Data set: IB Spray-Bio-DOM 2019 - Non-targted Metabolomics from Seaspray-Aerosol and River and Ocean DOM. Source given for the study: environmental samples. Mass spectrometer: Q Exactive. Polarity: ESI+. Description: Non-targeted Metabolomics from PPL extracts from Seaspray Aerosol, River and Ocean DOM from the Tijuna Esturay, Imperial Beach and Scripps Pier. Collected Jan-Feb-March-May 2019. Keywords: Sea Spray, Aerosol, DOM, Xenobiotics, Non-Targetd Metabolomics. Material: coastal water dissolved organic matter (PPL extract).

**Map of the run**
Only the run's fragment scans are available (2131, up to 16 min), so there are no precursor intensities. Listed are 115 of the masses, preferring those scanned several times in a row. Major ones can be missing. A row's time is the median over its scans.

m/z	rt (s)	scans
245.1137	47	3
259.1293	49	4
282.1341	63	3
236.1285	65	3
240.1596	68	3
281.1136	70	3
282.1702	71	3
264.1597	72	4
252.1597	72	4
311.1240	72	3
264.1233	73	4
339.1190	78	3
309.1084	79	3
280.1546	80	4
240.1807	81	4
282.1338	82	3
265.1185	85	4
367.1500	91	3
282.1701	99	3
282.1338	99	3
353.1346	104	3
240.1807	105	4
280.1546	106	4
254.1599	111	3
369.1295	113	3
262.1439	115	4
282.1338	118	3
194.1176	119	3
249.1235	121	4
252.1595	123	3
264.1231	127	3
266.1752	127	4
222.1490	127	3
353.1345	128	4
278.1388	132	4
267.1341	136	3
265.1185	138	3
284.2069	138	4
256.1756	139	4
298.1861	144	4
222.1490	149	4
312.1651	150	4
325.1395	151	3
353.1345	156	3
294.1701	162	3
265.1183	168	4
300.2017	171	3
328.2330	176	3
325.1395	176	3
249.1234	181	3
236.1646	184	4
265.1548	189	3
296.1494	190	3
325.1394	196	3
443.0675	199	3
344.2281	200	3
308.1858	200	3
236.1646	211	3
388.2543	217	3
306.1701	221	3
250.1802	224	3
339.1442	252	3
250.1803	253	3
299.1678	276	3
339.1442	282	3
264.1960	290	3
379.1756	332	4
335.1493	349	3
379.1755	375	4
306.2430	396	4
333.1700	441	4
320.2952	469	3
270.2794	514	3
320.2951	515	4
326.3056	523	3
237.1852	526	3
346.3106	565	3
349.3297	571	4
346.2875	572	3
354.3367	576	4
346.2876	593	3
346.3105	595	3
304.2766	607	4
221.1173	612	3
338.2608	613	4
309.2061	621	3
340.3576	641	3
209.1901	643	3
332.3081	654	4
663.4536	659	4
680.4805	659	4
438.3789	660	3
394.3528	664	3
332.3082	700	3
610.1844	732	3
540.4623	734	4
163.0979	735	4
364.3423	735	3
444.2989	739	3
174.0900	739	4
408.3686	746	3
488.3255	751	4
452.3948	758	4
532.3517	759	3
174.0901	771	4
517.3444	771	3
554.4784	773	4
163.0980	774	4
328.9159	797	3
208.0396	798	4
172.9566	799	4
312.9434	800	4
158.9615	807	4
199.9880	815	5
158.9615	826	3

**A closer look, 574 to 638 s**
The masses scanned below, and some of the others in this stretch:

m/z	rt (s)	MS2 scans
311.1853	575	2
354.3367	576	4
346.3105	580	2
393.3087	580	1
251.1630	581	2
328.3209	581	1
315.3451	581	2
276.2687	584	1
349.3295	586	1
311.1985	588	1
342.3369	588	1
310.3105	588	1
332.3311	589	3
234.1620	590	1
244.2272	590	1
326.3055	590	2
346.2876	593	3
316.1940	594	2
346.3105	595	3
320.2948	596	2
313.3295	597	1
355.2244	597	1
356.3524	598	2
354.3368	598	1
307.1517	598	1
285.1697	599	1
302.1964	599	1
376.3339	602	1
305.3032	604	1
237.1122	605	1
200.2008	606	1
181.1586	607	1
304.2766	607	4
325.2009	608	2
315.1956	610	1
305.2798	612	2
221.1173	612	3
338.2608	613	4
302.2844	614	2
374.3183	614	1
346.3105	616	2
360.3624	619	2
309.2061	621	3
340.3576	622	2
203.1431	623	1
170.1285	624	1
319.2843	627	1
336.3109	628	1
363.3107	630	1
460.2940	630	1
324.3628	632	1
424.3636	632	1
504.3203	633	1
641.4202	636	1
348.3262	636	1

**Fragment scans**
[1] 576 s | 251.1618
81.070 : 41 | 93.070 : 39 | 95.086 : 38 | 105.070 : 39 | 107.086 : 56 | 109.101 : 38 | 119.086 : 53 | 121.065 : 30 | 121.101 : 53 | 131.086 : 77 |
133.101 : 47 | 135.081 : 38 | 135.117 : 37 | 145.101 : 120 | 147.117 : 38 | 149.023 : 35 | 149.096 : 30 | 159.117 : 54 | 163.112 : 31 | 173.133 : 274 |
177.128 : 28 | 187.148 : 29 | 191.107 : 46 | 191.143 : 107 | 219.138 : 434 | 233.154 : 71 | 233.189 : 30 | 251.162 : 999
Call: Likely formula C13H24O3 ([M+Na]+, ion C13H24NaO3+). This ion alone may not settle the call. (p = 0.91).
Assigned peaks:
81.070: C6H9+
93.070: C7H9+
95.086: C7H11+
105.070: C8H9+
107.086: C8H11+
109.101: C8H13+
119.086: C9H11+
121.065: C8H9O+
121.101: C9H13+
131.086: C10H11+
133.101: C10H13+
135.081: C9H11O+
135.117: C10H15+
145.101: C11H13+
147.117: C11H15+
149.096: C10H13O+
159.117: C12H15+
163.112: C11H15O+
173.133: C13H17+
177.128: C12H17O+
191.143: C13H19O+
251.162: C13H24NaO3+ precursor

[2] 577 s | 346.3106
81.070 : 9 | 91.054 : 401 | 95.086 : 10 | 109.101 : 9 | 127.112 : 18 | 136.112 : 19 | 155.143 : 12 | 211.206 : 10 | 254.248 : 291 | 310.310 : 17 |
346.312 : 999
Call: Likely formula C23H40NO ([M]+, ion C23H40NO+). (p = 0.89). Likely class: Benzene and substituted derivatives.
Possible structures for C23H40NO [M]+ (probability):
0.06 CC(=O)CCCCCCCCCCCC[N+](C)(C)Cc1ccccc1
0.04 CCCCCCCCCCCC(=O)CC[N+](C)(C)Cc1ccccc1 (in silico)
0.03 CCCCCCCCC(=O)CCCCC[N+](C)(C)Cc1ccccc1 (in silico)
0.87 other
Assigned peaks:
91.054: C7H7+
127.112: C8H15O+
136.112: C9H14N+
254.248: C16H32NO+ loss of C7H8
346.312: C23H40NO+ precursor

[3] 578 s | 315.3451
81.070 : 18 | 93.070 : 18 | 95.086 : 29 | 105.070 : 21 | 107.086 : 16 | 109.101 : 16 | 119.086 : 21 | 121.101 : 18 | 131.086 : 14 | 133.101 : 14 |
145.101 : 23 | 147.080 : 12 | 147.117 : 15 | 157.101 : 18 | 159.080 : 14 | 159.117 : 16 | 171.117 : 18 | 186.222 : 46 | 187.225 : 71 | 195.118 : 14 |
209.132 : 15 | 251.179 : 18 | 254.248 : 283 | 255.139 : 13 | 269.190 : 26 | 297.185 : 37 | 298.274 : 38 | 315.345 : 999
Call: Ion formula probably C20H44NO+. What was isolated is the M+1 isotope of that ion.

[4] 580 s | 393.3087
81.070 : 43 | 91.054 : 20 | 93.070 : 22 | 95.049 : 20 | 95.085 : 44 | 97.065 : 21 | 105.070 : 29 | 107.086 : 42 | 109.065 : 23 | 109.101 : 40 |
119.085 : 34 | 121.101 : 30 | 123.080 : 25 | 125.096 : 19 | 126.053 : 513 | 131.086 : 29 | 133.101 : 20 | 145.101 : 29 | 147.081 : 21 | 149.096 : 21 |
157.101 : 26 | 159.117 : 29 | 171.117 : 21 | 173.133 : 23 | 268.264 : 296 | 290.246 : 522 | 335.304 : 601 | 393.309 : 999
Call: Tentatively Myristamidopropyl betaine, CCCCCCCCCCCCCC(=O)NCCC[N+](C)(C)CC(=O)[O-] or a related isomer (C21H42N2O3, [M+Na]+). (p = 0.66). Likely class: Carboxylic acids and derivatives.
Assigned peaks:
81.070: C6H9+
95.085: C7H11+
105.070: C8H9+
107.086: C8H11+
109.101: C8H13+
119.085: C9H11+
121.101: C9H13+
123.080: C8H11O+
126.053: C4H9NNaO2+
131.086: C10H11+
145.101: C11H13+
157.101: C12H13+
159.117: C12H15+
268.264: C17H34NO+
290.246: C17H33NNaO+
335.304: C19H40N2NaO+ loss of C2H2O2
393.309: C21H42N2NaO3+ precursor

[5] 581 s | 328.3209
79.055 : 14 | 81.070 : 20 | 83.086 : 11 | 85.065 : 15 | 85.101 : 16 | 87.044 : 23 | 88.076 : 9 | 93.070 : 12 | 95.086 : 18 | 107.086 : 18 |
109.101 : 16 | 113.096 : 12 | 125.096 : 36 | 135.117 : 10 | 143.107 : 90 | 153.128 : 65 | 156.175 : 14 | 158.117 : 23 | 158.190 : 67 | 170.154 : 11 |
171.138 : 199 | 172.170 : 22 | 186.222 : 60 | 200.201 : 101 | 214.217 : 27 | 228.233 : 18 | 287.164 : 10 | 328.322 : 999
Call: The ion is C20H42NO2+. (p = 0.99).
Assigned peaks:
79.055: C6H7+
81.070: C6H9+
83.086: C6H11+
85.065: C5H9O+
85.101: C6H13+
87.044: C4H7O2+
88.076: C4H10NO+
93.070: C7H9+
95.086: C7H11+
107.086: C8H11+
109.101: C8H13+
113.096: C7H13O+
125.096: C8H13O+
135.117: C10H15+
143.107: C8H15O2+
153.128: C10H17O+
156.175: C10H22N+
158.117: C8H16NO2+
158.190: C10H24N+
170.154: C10H20NO+
171.138: C10H19O2+
172.170: C10H22NO+
186.222: C12H28N+
200.201: C12H26NO+
214.217: C13H28NO+
228.233: C14H30NO+
328.322: C20H42NO2+ precursor

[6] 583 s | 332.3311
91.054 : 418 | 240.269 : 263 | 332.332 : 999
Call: [M]+ of C23H42N: Benzyl-dimethyl-tetradecylammonium, CCCCCCCCCCCCCC[N+](C)(C)Cc1ccccc1, or an isomer much like it. (p = 0.97). Likely class: Benzene and substituted derivatives.
Assigned peaks:
91.054: C7H7+
240.269: C16H34N+ loss of C7H8
332.332: C23H42N+ precursor

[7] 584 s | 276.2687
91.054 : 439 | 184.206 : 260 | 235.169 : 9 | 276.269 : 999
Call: The ion is C19H34N+. (p = 0.99). Likely class: Benzene and substituted derivatives.
Assigned peaks:
91.054: C7H7+
184.206: C12H26N+ loss of C7H8
276.269: C19H34N+ precursor

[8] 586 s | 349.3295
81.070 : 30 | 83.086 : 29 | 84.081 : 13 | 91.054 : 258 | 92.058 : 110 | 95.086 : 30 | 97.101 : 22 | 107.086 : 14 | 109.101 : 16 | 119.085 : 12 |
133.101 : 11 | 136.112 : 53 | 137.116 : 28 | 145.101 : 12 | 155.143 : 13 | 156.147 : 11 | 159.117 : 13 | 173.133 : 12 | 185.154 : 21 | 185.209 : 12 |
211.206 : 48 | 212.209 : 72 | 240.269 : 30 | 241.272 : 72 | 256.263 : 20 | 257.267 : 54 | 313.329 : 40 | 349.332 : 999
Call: The ion is C23H42NO+. (p = 0.95) Likely class: Benzene and substituted derivatives. What was isolated is the M+1 isotope of that ion.

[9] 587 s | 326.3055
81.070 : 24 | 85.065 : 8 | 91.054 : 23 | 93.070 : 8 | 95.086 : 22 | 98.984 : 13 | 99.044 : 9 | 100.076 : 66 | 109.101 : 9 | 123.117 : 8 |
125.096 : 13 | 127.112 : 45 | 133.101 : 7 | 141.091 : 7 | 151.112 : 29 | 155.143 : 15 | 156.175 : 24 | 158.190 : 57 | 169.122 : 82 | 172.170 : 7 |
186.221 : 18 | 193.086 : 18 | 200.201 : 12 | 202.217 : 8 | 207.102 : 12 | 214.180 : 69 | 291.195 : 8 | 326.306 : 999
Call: The ion is C20H40NO2+. (p = 0.95).
Assigned peaks:
81.070: C6H9+
85.065: C5H9O+
91.054: C7H7+
93.070: C7H9+
95.086: C7H11+
99.044: C5H7O2+
100.076: C5H10NO+
109.101: C8H13+
123.117: C9H15+
125.096: C8H13O+
127.112: C8H15O+
133.101: C10H13+
141.091: C8H13O2+
151.112: C10H15O+
155.143: C10H19O+
156.175: C10H22N+
158.190: C10H24N+
169.122: C10H17O2+
172.170: C10H22NO+
186.221: C12H28N+
200.201: C12H26NO+
202.217: C12H28NO+
214.180: C12H24NO2+
326.306: C20H40NO2+ precursor

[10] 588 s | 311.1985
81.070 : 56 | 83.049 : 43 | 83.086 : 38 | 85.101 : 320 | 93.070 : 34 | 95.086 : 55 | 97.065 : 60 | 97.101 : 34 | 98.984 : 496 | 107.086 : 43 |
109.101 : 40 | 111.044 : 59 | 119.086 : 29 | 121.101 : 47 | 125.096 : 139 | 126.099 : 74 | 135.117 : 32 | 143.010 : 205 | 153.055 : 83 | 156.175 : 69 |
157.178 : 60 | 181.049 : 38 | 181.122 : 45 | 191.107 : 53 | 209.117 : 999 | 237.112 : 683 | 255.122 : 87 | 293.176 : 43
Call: Ion formula probably C14H32O5P+. This scan alone may not settle the call. Much of the strong signal is not assigned to this ion.

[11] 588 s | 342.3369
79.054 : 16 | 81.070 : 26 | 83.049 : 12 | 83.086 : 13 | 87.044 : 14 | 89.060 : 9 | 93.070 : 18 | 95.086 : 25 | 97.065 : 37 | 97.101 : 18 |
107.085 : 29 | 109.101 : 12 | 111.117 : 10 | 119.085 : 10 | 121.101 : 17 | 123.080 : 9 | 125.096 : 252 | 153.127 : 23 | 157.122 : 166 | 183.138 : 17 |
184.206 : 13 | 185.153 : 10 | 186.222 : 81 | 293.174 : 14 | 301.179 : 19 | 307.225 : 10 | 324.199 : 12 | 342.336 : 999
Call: The ion is C21H44NO2+. (p = 0.94).
Assigned peaks:
79.054: C6H7+
81.070: C6H9+
83.049: C5H7O+
83.086: C6H11+
87.044: C4H7O2+
93.070: C7H9+
95.086: C7H11+
97.065: C6H9O+
97.101: C7H13+
107.085: C8H11+
109.101: C8H13+
111.117: C8H15+
119.085: C9H11+
121.101: C9H13+
125.096: C8H13O+
153.127: C10H17O+
157.122: C9H17O2+
183.138: C11H19O2+
184.206: C12H26N+
186.222: C12H28N+
342.336: C21H44NO2+ precursor

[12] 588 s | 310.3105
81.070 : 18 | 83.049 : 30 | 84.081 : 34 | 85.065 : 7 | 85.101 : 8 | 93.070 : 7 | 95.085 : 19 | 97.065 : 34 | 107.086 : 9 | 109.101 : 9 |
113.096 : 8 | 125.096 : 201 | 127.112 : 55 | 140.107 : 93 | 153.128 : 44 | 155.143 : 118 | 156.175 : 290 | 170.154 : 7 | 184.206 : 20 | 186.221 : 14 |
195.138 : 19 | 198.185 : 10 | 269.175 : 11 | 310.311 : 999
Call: Ion formula probably C20H40NO+. (p = 0.88).
Assigned peaks:
81.070: C6H9+
83.049: C5H7O+
84.081: C5H10N+
95.085: C7H11+
97.065: C6H9O+
125.096: C8H13O+
127.112: C8H15O+
140.107: C8H14NO+
153.128: C10H17O+
155.143: C10H19O+
156.175: C10H22N+
184.206: C12H26N+
186.221: C12H28N+
310.311: C20H40NO+ precursor

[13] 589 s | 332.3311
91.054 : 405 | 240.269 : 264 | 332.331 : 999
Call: [M]+ of C23H42N: Benzyl-dimethyl-tetradecylammonium, CCCCCCCCCCCCCC[N+](C)(C)Cc1ccccc1, or an isomer much like it. (p = 0.97). Likely class: Benzene and substituted derivatives.
Assigned peaks:
91.054: C7H7+
240.269: C16H34N+ loss of C7H8
332.331: C23H42N+ precursor

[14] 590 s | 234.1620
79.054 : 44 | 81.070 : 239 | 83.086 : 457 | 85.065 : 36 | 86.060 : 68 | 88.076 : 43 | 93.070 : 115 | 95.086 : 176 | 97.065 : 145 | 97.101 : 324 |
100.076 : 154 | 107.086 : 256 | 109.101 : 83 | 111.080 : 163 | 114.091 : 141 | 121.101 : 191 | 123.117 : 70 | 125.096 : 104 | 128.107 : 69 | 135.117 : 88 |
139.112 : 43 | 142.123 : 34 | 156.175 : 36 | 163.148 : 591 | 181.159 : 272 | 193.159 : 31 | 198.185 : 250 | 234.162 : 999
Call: Ion formula probably C12H25ClNO+. (p = 0.79).
Assigned peaks:
79.054: C6H7+
81.070: C6H9+
83.086: C6H11+
85.065: C5H9O+
86.060: C4H8NO+
88.076: C4H10NO+
93.070: C7H9+
95.086: C7H11+
97.065: C6H9O+
97.101: C7H13+
100.076: C5H10NO+
107.086: C8H11+
109.101: C8H13+
111.080: C7H11O+
114.091: C6H12NO+
121.101: C9H13+
123.117: C9H15+
125.096: C8H13O+
128.107: C7H14NO+
142.123: C8H16NO+ loss of C4H9Cl
156.175: C10H22N+ loss of C2H3ClO
198.185: C12H24NO+ loss of HCl
234.162: C12H25ClNO+ precursor

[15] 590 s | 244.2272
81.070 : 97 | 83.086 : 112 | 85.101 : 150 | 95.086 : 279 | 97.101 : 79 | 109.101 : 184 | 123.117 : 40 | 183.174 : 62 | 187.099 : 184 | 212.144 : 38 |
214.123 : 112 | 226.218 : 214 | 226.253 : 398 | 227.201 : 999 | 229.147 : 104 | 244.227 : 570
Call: Tentatively N-(3-hydroxypropyl)undecanamide, CCCCCCCCCCC(=O)NCCCO or a related isomer (C14H29NO2, [M+H]+). (p = 0.52). Likely class: Organonitrogen compounds.
Assigned peaks:
81.070: C6H9+
83.086: C6H11+
85.101: C6H13+
95.086: C7H11+
97.101: C7H13+
109.101: C8H13+
123.117: C9H15+
183.174: C12H23O+ loss of C2H7NO
226.218: C14H28NO+ loss of H2O
227.201: C14H27O2+ loss of NH3
244.227: C14H30NO2+ precursor

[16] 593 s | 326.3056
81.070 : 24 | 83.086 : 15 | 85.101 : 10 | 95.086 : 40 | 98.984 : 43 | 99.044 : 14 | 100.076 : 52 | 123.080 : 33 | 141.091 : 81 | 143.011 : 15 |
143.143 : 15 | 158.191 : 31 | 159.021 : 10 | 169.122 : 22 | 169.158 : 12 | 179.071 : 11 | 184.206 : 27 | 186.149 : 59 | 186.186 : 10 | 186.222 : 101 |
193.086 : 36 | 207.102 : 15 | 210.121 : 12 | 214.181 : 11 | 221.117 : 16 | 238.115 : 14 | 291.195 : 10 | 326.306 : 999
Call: Ion formula probably C20H40NO2+. (p = 0.68).
Assigned peaks:
81.070: C6H9+
83.086: C6H11+
85.101: C6H13+
95.086: C7H11+
99.044: C5H7O2+
100.076: C5H10NO+
123.080: C8H11O+
141.091: C8H13O2+
143.143: C9H19O+
158.191: C10H24N+
169.122: C10H17O2+
169.158: C11H21O+
184.206: C12H26N+
186.149: C10H20NO2+
186.186: C11H24NO+
186.222: C12H28N+
214.181: C12H24NO2+
326.306: C20H40NO2+ precursor

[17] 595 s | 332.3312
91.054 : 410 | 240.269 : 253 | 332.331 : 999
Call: [M]+ of C23H42N: Benzyl-dimethyl-tetradecylammonium, CCCCCCCCCCCCCC[N+](C)(C)Cc1ccccc1, or an isomer much like it. (p = 0.97). Likely class: Benzene and substituted derivatives.
Assigned peaks:
91.054: C7H7+
240.269: C16H34N+ loss of C7H8
332.331: C23H42N+ precursor

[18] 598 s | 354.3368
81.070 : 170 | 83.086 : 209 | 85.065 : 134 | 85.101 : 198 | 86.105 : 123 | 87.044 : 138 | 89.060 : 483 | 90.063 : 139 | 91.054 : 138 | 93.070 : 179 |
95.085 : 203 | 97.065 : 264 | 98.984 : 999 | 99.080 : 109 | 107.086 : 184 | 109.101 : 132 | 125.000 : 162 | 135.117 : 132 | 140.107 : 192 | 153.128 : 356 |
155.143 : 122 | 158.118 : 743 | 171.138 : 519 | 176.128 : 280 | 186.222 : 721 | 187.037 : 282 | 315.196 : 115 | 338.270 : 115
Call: The ion is C22H44NO2+. This scan alone may not settle the call. (p = 0.97).
Assigned peaks:
81.070: C6H9+
83.086: C6H11+
85.065: C5H9O+
85.101: C6H13+
87.044: C4H7O2+
91.054: C7H7+
93.070: C7H9+
95.085: C7H11+
97.065: C6H9O+
99.080: C6H11O+
107.086: C8H11+
109.101: C8H13+
135.117: C10H15+
140.107: C8H14NO+
153.128: C10H17O+
155.143: C10H19O+
158.118: C8H16NO2+
171.138: C10H19O2+
186.222: C12H28N+

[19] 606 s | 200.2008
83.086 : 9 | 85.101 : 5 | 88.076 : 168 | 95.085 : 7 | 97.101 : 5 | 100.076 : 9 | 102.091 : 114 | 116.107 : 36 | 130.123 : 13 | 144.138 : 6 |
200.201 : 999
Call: The ion is C12H26NO+. (p = 1.00). Likely class: Fatty Acyls.
Assigned peaks:
83.086: C6H11+
88.076: C4H10NO+
100.076: C5H10NO+
102.091: C5H12NO+ loss of C7H14
116.107: C6H14NO+ loss of C6H12
130.123: C7H16NO+ loss of C5H10
200.201: C12H26NO+ precursor

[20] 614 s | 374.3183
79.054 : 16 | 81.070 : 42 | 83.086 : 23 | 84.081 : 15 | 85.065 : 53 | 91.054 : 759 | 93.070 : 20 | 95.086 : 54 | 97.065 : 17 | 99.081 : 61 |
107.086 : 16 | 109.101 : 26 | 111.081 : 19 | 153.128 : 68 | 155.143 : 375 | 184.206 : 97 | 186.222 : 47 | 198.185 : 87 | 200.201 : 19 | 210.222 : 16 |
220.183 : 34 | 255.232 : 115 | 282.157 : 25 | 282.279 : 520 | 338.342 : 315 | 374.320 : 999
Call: Ion formula probably C22H45ClNO+. (p = 0.53).
Assigned peaks:
81.070: C6H9+
85.065: C5H9O+
95.086: C7H11+
99.081: C6H11O+
153.128: C10H17O+
155.143: C10H19O+
184.206: C12H26N+
186.222: C12H28N+
198.185: C12H24NO+
220.183: C12H27ClN+
282.279: C18H36NO+ loss of C4H9Cl
338.342: C22H44NO+ loss of HCl
374.320: C22H45ClNO+ precursor

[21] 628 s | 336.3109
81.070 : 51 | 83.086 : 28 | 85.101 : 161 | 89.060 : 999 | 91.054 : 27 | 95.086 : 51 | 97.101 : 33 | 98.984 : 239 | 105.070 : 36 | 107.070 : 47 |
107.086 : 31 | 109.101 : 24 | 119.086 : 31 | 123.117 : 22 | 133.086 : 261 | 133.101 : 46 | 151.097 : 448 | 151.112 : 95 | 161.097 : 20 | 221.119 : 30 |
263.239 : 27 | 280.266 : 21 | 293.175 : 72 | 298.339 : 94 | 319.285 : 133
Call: [M+NH4]+ of C18H38O4: Triethylene Glycol Monododecyl Ether, CCCCCCCCCCCCOCCOCCOCCO, or an isomer much like it. (p = 0.91).
Possible structures for C18H38O4 [M+NH4]+ (probability):
0.50 Triethylene Glycol Monododecyl Ether, CCCCCCCCCCCCOCCOCCOCCO
0.03 2-[2-[2-(3-methylundecoxy)ethoxy]ethoxy]ethanol, CCCCCCCCC(C)CCOCCOCCOCCO
0.47 other
Assigned peaks:
81.070: C6H9+
85.101: C6H13+
95.086: C7H11+
107.070: C4H11O3+
133.101: C10H13+
151.097: C6H15O4+
151.112: C10H15O+
319.285: C18H39O4+ loss of NH3

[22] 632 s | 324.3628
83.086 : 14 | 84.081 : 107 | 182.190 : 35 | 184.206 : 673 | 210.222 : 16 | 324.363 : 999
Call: The ion is C22H46N+. (p = 1.00).
Assigned peaks:
84.081: C5H10N+
182.190: C12H24N+
184.206: C12H26N+
324.363: C22H46N+ precursor

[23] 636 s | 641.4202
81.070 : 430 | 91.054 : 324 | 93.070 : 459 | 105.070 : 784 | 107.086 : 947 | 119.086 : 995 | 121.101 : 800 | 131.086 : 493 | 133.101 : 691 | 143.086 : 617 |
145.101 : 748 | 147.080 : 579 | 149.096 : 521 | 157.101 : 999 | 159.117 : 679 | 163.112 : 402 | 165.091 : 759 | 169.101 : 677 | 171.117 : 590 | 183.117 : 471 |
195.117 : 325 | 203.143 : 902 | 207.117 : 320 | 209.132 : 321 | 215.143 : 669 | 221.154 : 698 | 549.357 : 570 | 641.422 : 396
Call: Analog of Fucoxanthin (CC(=O)OC1CC(C)(C)C(=C=CC(C)=CC=CC(C)=CC=CC=C(C)C=CC=C(C)C(=O)CC23OC2(C)CC(O)CC3(C)C)C(C)(O)C1); mass difference -18.0106, -H2O. Ion formula C42H57O5+. Treat the relationship as a lead only.
Assigned peaks:
81.070: C6H9+
91.054: C7H7+
93.070: C7H9+
105.070: C8H9+
107.086: C8H11+
119.086: C9H11+
121.101: C9H13+
131.086: C10H11+
133.101: C10H13+
143.086: C11H11+
145.101: C11H13+
147.080: C10H11O+
149.096: C10H13O+
157.101: C12H13+
159.117: C12H15+
169.101: C13H13+
171.117: C13H15+
183.117: C14H15+
195.117: C15H15+
207.117: C16H15+
209.132: C16H17+
215.143: C15H19O+
641.422: C42H57O5+ precursor

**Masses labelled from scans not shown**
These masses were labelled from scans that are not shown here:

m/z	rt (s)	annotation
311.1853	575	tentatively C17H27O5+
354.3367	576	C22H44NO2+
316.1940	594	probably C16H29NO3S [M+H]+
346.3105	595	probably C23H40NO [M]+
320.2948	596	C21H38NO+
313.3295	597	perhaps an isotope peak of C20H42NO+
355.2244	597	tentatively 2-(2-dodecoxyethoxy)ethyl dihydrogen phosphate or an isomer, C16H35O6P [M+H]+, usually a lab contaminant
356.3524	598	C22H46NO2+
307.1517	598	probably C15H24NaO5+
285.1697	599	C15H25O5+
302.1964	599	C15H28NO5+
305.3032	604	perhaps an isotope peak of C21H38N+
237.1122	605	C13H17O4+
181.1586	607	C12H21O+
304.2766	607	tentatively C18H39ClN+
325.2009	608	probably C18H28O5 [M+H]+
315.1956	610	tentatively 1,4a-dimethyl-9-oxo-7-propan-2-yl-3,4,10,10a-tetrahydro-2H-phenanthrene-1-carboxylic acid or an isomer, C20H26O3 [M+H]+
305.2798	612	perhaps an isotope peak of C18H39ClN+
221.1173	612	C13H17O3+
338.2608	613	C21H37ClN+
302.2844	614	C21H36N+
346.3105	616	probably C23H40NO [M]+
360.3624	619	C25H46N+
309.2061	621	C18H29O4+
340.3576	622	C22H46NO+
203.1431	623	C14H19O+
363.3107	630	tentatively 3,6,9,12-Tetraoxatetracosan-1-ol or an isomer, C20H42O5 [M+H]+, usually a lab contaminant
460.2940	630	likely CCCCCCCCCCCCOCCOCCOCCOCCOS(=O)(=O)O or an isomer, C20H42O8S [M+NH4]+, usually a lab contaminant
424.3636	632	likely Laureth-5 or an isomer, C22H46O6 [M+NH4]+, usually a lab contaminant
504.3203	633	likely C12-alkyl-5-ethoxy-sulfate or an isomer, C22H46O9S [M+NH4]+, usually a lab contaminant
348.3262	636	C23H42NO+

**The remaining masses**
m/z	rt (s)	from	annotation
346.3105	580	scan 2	probably C23H40NO [M]+
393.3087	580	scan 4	tentatively Myristamidopropyl betaine or an isomer, C21H42N2O3 [M+Na]+, usually a lab contaminant
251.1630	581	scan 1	probably C13H24O3 [M+Na]+
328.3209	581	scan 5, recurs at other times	C20H42NO2+ (perhaps background, or a peak's tail)
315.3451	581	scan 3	perhaps an isotope peak of C20H44NO+
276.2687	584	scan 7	C19H34N+
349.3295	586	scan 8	perhaps an isotope peak of C23H42NO+
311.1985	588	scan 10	tentatively C14H32O5P+ (the spectrum may be mixed)
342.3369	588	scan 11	C21H44NO2+
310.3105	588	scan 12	tentatively C20H40NO+
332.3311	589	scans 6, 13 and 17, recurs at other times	Benzyl-dimethyl-tetradecylammonium or an isomer, C23H42N [M]+, usually a lab contaminant (perhaps background, or a peak's tail)
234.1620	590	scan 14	tentatively C12H25ClNO+
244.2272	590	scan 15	tentatively N-(3-hydroxypropyl)undecanamide or an isomer, C14H29NO2 [M+H]+
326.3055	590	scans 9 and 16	C20H40NO2+
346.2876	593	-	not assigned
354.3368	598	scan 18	probably C22H44NO2+
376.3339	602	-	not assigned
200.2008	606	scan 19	C12H26NO+
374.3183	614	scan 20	tentatively C22H45ClNO+
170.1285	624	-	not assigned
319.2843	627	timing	probably [M+H]+ of the molecule that gives 336.3109 (Triethylene Glycol Monododecyl Ether or an isomer), usually a lab contaminant
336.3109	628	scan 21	Triethylene Glycol Monododecyl Ether or an isomer, C18H38O4 [M+NH4]+, usually a lab contaminant
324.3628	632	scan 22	C22H46N+
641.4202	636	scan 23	C42H57O5+

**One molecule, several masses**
- At 628 s, 2 masses probably come from one molecule, Triethylene Glycol Monododecyl Ether or an isomer (C18H38O4), usually a lab contaminant: 336.3109 [M+NH4]+ and 319.2843 [M+H]+.